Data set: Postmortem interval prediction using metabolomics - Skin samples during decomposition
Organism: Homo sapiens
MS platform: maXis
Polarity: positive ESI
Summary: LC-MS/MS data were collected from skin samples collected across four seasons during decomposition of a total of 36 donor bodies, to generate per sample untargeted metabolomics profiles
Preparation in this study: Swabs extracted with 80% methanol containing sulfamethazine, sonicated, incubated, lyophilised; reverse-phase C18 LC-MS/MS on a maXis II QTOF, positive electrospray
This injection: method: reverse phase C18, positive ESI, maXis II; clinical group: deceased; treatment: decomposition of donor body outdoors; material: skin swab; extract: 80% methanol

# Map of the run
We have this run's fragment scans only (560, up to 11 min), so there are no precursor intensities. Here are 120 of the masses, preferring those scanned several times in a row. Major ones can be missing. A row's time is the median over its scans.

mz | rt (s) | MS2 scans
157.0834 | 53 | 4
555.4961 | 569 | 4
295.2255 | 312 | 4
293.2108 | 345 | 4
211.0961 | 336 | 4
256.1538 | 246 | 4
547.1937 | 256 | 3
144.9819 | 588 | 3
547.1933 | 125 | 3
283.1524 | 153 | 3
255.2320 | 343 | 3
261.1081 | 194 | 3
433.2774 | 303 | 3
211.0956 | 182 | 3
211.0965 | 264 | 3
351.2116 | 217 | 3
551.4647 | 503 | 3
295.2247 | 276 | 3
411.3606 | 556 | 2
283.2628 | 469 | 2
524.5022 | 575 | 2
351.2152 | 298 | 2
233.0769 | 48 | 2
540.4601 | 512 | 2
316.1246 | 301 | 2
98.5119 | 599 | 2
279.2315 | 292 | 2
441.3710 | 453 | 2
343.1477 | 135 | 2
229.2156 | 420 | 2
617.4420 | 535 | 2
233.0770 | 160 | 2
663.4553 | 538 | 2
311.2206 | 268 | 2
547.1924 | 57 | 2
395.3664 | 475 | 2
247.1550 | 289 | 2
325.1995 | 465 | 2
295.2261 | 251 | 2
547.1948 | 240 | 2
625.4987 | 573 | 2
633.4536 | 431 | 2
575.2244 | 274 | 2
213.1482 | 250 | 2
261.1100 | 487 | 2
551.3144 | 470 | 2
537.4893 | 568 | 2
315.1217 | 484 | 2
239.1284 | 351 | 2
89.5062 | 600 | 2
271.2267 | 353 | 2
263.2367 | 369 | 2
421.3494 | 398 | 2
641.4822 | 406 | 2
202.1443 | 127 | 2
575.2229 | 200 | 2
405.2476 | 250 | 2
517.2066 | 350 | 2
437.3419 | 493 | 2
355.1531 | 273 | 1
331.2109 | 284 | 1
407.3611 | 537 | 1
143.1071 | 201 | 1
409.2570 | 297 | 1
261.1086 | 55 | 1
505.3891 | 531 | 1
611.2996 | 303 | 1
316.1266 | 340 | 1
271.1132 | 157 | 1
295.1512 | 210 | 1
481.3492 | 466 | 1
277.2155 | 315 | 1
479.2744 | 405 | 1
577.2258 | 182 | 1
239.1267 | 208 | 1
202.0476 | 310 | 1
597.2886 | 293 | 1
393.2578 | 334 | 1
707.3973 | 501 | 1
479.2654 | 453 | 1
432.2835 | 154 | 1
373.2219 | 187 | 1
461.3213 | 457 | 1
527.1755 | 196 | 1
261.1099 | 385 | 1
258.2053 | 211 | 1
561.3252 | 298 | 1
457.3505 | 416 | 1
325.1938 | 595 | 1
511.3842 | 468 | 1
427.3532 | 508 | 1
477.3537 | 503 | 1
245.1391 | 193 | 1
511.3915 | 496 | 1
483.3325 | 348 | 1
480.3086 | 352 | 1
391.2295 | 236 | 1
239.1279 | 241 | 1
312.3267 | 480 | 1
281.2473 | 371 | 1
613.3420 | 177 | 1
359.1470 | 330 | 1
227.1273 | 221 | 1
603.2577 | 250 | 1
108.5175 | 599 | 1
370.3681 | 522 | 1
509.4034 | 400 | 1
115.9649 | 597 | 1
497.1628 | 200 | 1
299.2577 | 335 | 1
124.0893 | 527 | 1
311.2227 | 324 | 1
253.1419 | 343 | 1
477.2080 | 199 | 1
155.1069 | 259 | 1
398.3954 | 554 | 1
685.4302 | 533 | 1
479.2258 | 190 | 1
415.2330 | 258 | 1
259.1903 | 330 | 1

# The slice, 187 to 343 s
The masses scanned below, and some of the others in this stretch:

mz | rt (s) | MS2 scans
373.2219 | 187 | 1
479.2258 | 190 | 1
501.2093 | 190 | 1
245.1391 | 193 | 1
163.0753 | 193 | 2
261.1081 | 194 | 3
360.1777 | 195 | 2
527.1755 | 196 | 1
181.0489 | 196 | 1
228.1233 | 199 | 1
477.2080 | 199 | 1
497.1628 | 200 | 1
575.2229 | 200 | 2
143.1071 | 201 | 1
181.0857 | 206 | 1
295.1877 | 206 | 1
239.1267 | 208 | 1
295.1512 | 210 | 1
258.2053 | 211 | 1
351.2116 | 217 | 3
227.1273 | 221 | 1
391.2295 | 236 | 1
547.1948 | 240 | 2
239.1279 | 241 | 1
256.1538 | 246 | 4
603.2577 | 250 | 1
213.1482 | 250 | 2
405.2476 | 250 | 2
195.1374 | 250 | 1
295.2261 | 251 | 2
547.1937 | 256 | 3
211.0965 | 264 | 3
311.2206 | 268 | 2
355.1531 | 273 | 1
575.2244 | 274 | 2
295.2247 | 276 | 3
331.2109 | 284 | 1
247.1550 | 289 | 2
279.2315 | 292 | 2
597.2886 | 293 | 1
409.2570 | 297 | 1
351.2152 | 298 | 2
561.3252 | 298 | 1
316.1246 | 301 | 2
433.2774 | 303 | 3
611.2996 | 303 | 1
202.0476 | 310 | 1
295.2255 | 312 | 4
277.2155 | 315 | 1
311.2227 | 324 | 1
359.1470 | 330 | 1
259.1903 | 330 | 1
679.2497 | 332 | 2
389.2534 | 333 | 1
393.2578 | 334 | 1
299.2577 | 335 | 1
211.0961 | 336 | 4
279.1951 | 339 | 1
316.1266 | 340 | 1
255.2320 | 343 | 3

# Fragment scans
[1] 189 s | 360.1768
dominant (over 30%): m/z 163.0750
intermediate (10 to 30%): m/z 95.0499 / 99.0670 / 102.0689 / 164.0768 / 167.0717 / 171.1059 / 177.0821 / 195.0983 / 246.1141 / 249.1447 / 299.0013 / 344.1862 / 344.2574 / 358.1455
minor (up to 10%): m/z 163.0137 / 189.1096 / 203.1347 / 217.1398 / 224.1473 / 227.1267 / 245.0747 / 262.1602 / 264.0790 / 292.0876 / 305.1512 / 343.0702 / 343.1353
Likely formula C20H25NO5 ([M+H]+, ion C20H26NO5+). This scan alone may not settle the call.
Peak formulas, by exact mass: 262.1602: C19H20N+; 246.1141: C14H16NO3+ loss of C6H10O2; 227.1267: C12H19O4+ loss of C8H7NO; 167.0717: C9H11O3+ loss of C11H15NO2; 163.0750: C10H11O2+ loss of C10H15NO3; 95.0499: C6H7O+

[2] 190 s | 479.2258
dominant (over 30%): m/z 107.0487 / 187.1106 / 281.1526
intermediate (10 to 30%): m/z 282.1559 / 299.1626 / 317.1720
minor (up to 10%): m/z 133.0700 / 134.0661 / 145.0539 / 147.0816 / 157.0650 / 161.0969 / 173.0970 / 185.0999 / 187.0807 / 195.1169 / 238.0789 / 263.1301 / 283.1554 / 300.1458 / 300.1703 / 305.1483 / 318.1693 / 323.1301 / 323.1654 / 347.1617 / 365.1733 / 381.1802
[M+H]+ of C25H34O9; a weak lead is OCC1OC(OC(CCc2ccc(O)cc2)CC(O)CCc2ccc(O)cc2)C(O)C(O)C1O or something close to it.
Ranked candidates for C25H34O9 [M+H]+: OCC1OC(OC(CCc2ccc(O)cc2)CC(O)CCc2ccc(O)cc2)C(O)C(O)C1O: 0.32; OCC1OC(OC(CCc2ccc(O)cc2)C(O)CCCc2ccc(O)cc2)C(O)C(O)C1O: 0.04; other: 0.64
Peak formulas, by exact mass: 365.1733: C23H25O4+; 347.1617: C23H23O3+; 317.1720: C19H25O4+ loss of C6H10O5; 299.1626: C19H23O3+ loss of C6H12O6; 281.1526: C19H21O2+ loss of C6H14O7; 263.1301: C15H19O4+; 195.1169: C15H15+; 187.1106: C13H15O+; 173.0970: C12H13O+; 161.0969: C11H13O+; 157.0650: C11H9O+; 147.0816: C10H11O+; 107.0487: C7H7O+

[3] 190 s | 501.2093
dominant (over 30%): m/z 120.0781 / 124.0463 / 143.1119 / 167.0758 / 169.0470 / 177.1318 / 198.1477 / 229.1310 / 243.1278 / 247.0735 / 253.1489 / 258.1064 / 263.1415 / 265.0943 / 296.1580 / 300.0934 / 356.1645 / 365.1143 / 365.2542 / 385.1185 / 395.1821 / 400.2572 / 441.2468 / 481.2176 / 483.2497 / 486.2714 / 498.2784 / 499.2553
Comes out with scan 2, and the two masses fit one molecule, C25H34O9, as [M+H]+ there and [M+Na]+ here. The ion is then C25H34NaO9+.

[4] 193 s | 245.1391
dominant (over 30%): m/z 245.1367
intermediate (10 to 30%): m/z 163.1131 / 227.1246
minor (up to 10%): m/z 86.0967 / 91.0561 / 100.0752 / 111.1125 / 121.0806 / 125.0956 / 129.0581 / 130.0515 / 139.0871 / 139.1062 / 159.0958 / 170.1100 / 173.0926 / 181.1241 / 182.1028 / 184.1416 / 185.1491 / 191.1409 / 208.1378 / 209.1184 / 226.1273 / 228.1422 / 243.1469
Precursor loses 2 H2O to 209.1184, CH2O2 + H2O to 181.1241. By mass alone: 86.0967 C5H12N+.

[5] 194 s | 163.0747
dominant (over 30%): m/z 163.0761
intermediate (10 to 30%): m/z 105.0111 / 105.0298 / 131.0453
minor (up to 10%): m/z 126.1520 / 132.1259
Best ion formula, uncertain: C10H11O2+.

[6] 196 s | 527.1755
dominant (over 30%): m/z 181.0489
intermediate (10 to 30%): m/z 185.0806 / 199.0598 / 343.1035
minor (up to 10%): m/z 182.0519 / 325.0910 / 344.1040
[M+H]+ of C24H30O13; a weak lead is COc1cc(C(=O)OCC2OC(Oc3cc(OC)c(OC)c(OC)c3)C(O)C(O)C2O)cc(OC)c1O or something close to it.
Ranked candidates for C24H30O13 [M+H]+: COc1cc(C(=O)OCC2OC(Oc3cc(OC)c(OC)c(OC)c3)C(O)C(O)C2O)cc(OC)c1O: 0.12; COc1cc(OC)c(OC2OC(COC(=O)c3cc(OC)c(O)c(OC)c3)C(O)C(O)C2O)c(OC)c1 (in silico): 0.04; other: 0.84
Peak formulas, by exact mass: 343.1035: C15H19O9+ loss of C9H12O4; 325.0910: C15H17O8+; 199.0598: C9H11O5+; 185.0806: C9H13O4+; 181.0489: C9H9O4+

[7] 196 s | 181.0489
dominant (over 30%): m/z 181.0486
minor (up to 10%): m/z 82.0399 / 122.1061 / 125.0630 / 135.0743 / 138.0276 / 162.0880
Best ion formula, uncertain: C9H9O4+. Possibly formed in the source.

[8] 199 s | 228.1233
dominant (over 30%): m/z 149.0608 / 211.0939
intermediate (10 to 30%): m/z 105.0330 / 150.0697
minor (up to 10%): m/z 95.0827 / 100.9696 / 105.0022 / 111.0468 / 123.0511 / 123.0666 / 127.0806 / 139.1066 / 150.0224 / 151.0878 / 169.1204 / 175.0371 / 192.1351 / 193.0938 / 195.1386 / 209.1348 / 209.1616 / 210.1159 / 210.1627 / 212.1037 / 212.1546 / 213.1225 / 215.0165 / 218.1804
[M+NH4]+ of C11H14O4, probably 2-(2-Hydroxyethoxy)ethyl benzoate, O=C(OCCOCCO)c1ccccc1. This scan alone may not settle the call.
Ranked candidates for C11H14O4 [M+NH4]+: 2-(2-Hydroxyethoxy)ethyl benzoate, O=C(OCCOCCO)c1ccccc1: 0.70; other: 0.30
Peak formulas, by exact mass: 149.0608: C9H9O2+ (*CCOC(=O)c1ccccc1); 123.0666: C4H11O4+ loss of C7H7N; 105.0330: C7H5O+ benzoyl

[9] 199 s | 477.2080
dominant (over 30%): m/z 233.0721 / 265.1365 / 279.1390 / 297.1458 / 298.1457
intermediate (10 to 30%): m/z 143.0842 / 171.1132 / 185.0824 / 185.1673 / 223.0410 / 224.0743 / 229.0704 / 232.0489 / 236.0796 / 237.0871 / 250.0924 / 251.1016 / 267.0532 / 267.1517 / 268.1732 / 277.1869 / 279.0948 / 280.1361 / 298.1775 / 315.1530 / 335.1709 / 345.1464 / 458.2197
Ion formula C25H33O9+; adduct and structure open. This scan alone may not settle the call. Much of the strong signal is not assigned to this ion.

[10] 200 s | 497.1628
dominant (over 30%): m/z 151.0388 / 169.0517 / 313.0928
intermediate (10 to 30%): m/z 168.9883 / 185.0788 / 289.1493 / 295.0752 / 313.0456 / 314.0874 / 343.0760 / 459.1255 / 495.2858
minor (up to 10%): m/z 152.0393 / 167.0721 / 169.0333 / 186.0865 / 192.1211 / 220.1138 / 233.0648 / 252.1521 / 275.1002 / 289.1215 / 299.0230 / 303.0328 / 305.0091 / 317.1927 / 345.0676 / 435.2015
Best ion formula, uncertain: C23H29O12+. This scan alone may not settle the call.

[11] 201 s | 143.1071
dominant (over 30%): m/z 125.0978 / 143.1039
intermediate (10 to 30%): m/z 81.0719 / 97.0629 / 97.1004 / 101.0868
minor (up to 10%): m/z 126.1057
Candidate ion formulas, none certain: C8H15O2+ 0.87. Top candidate: [M+H]+ of C8H14O2. Under C8H15O2+: peaks explained: 125.0978 C8H13O+, 97.1004 C7H13+. Precursor loses H2O to 125.0978.

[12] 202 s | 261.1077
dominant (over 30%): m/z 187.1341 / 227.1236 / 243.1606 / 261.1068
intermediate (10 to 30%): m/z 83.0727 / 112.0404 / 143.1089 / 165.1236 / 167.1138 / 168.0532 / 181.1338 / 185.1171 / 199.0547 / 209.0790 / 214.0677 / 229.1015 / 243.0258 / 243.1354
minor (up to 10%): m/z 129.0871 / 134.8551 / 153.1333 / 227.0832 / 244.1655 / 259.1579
Best ion formula, uncertain: C13H18NaO4+. Another ion of the same compound would help confirm this. Much of the strong signal is not assigned to this ion.

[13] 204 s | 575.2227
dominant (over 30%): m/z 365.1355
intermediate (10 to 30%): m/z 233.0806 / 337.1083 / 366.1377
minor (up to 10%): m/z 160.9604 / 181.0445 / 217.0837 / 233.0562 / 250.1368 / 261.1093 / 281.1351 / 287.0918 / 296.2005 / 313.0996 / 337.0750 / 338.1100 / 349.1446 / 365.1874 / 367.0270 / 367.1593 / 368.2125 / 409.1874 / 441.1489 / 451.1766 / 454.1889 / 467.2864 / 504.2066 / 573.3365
Likely formula C31H36O9 ([M+Na]+, ion C31H36NaO9+). This scan alone may not settle the call.
Peak formulas, by exact mass: 261.1093: C13H18NaO4+; 233.0562: C14H10NaO2+

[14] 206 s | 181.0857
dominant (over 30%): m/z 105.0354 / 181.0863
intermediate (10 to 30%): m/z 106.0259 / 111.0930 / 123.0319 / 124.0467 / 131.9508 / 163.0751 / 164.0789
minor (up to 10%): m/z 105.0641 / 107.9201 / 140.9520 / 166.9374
Ion formula C10H13O3+; adduct and structure open. This scan alone may not settle the call. Much of the strong signal is not assigned to this ion.

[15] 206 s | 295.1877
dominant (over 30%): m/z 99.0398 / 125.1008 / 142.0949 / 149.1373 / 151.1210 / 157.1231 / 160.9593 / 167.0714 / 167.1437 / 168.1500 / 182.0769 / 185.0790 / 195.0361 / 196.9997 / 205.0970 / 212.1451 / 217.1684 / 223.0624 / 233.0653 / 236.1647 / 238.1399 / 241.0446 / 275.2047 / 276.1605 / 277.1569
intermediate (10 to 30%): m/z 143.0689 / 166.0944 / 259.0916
Best ion formula, uncertain: C17H27O4+. This scan alone may not settle the call. Much of the strong signal is not assigned to this ion.

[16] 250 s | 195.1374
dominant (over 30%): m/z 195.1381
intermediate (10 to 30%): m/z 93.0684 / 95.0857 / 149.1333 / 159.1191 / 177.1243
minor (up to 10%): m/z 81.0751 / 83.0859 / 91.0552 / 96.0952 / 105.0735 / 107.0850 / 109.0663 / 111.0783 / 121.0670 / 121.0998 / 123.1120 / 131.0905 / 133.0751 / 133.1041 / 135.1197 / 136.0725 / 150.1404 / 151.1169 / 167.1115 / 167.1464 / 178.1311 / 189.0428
Ion formula C12H19O2+; adduct and structure open.
Ranked candidates for C12H18O2 [M+H]+: 5-[(2Z,5Z)-octa-2,5-dienyl]oxolan-2-one, CCC=CCC=CCC1CCC(=O)O1: 0.13; 3-butyl-5,6,7,7a-tetrahydro-3H-2-benzofuran-1-one, CCCCC1OC(=O)C2CCCC=C12: 0.09; C=CC1COC(=O)C2C(CC)CCC12: 0.05; other: 0.73
Peak formulas, by exact mass: 195.1381: C12H19O2+ (precursor); 149.1333: C11H17+ loss of CH2O2; 121.0998: C9H13+ loss of C3H6O2; 109.0663: C7H9O+ loss of C5H10O; 107.0850: C8H11+ loss of C4H8O2; 95.0857: C7H11+ loss of C5H8O2; 93.0684: C7H9+ loss of C5H10O2; 91.0552: C7H7+ loss of C5H12O2; 83.0859: C6H11+ loss of C6H8O2

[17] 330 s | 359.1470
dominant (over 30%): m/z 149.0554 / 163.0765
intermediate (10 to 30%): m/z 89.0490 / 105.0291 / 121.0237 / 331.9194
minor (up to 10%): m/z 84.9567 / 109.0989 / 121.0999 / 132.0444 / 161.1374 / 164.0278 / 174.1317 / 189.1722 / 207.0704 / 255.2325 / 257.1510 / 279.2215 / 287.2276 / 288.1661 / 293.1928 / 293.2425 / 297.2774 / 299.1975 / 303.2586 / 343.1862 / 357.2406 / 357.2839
Ion formula C20H23O6+; adduct and structure open. This scan alone may not settle the call.
Ranked candidates for C20H22O6 [M+H]+: Triethylene glycol dibenzoate, O=C(OCCOCCOCCOC(=O)c1ccccc1)c1ccccc1: 0.11; 1-(2-benzoyloxy-3-hydroxypropoxy)propan-2-yl benzoate, CC(COCC(CO)OC(=O)c1ccccc1)OC(=O)c1ccccc1 (in silico): 0.03; other: 0.86
Peak formulas, by exact mass: 257.1510: C17H21O2+ loss of C3H2O4; 163.0765: C10H11O2+ loss of C10H12O4; 121.0999: C9H13+

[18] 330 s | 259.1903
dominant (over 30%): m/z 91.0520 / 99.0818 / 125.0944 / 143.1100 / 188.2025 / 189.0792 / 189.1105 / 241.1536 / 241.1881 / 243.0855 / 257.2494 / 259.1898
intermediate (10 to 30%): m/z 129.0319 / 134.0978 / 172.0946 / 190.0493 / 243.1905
Best ion formula, uncertain: C14H27O4+. This scan alone may not settle the call.

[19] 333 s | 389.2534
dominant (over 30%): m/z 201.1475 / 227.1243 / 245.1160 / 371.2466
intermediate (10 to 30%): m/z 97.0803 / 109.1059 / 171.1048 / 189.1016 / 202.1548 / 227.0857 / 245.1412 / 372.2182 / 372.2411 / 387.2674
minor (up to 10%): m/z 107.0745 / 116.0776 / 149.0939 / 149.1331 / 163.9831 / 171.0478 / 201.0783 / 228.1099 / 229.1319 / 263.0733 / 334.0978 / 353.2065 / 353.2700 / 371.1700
Ion formula C20H37O7+; adduct and structure open. This scan alone may not settle the call. Much of the strong signal is not assigned to this ion.

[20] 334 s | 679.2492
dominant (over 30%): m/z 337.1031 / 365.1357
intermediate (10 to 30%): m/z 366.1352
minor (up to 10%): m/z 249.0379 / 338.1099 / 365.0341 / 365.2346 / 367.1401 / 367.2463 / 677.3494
Likely formula C19H20O5 ([2M+Na]+, ion C38H40NaO10+). Another ion of the same compound would help confirm this.

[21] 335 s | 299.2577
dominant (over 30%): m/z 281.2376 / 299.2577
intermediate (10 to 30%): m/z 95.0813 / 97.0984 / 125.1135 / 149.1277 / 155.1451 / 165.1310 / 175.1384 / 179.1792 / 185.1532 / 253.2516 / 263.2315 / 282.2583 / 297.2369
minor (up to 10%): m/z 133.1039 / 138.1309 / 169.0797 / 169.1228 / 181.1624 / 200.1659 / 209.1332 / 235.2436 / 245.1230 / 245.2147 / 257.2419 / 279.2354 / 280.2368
Best ion formula, uncertain: C18H35O3+. Much of the strong signal is not assigned to this ion.

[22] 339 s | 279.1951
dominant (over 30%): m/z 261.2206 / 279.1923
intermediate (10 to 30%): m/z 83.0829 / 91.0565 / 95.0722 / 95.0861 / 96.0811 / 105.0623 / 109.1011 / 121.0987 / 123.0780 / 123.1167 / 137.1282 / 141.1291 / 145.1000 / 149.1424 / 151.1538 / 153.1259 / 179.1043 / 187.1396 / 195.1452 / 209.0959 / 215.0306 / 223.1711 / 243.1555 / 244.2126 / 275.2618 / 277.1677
Best ion formula, uncertain: C15H28NaO3+. Another ion of the same compound would help confirm this.

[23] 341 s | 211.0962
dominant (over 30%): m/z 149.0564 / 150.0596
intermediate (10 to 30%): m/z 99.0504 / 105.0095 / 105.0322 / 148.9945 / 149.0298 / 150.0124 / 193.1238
Ion formula C11H15O4+; adduct and structure open. This scan alone may not settle the call. Much of the strong signal is not assigned to this ion.

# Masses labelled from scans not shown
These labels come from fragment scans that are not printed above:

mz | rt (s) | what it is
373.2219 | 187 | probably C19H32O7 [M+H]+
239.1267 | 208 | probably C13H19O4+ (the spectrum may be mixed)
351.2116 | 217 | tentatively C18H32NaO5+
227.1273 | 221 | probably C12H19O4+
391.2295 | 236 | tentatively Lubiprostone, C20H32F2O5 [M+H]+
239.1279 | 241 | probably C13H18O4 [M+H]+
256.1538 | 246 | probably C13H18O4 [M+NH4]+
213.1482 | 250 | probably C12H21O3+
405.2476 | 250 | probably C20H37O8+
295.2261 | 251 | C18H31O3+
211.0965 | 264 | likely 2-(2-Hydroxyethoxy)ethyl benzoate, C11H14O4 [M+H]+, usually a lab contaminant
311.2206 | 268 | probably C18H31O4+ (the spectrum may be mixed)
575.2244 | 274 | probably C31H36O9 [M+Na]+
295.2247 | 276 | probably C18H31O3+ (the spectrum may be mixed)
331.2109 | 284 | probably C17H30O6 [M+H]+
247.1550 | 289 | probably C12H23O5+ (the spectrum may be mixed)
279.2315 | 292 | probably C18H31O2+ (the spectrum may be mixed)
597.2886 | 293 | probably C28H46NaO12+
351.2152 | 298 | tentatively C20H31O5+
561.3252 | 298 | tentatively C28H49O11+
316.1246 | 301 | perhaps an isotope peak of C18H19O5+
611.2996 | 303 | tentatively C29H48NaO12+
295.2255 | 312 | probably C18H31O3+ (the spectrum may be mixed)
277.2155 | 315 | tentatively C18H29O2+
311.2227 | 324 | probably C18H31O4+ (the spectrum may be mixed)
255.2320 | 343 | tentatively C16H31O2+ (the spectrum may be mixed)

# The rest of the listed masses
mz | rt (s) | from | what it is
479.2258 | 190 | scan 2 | tentatively OCC1OC(OC(CCc2ccc(O)cc2)CC(O)CCc2ccc(O)cc2)C(O)C(O)C1O or an isomer, C25H34O9 [M+H]+
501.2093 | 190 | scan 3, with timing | probably [M+Na]+ of the molecule that gives 479.2258 (C25H34O9)
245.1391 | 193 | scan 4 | not assigned
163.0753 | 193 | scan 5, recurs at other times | tentatively C10H11O2+ (perhaps background, or a peak's tail)
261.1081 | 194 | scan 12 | tentatively C13H18NaO4+ (the spectrum may be mixed)
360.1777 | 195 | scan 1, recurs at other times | probably C20H25NO5 [M+H]+ (perhaps background, or a peak's tail)
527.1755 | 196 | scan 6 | tentatively COc1cc(C(=O)OCC2OC(Oc3cc(OC)c(OC)c(OC)c3)C(O)C(O)C2O)cc(OC)c1O or an isomer, C24H30O13 [M+H]+
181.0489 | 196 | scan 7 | tentatively C9H9O4+
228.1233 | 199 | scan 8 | likely 2-(2-Hydroxyethoxy)ethyl benzoate, C11H14O4 [M+NH4]+, usually a lab contaminant
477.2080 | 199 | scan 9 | probably C25H33O9+ (the spectrum may be mixed)
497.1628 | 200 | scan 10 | tentatively C23H29O12+
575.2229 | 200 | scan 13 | probably C31H36O9 [M+Na]+
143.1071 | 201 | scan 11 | not assigned
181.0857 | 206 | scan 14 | probably C10H13O3+ (the spectrum may be mixed)
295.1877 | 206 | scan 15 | tentatively C17H27O4+ (the spectrum may be mixed)
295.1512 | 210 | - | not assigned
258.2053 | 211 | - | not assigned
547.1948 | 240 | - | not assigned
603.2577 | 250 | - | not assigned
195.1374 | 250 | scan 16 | C12H19O2+
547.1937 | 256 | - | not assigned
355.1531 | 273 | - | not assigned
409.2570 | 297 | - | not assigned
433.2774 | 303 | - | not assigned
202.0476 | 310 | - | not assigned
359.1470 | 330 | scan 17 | probably C20H23O6+
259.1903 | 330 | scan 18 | tentatively C14H27O4+
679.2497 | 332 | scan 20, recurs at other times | probably C19H20O5 [2M+Na]+ (perhaps background, or a peak's tail)
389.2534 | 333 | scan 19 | probably C20H37O7+ (the spectrum may be mixed)
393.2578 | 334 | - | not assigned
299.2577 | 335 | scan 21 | tentatively C18H35O3+ (the spectrum may be mixed)
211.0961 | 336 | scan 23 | probably C11H15O4+ (the spectrum may be mixed)
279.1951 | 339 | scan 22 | tentatively C15H28NaO3+
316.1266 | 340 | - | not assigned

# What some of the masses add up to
- At 190 s, 2 masses probably come from one molecule, tentatively OCC1OC(OC(CCc2ccc(O)cc2)CC(O)CCc2ccc(O)cc2)C(O)C(O)C1O or an isomer (C25H34O9): 479.2258 [M+H]+ and 501.2093 [M+Na]+.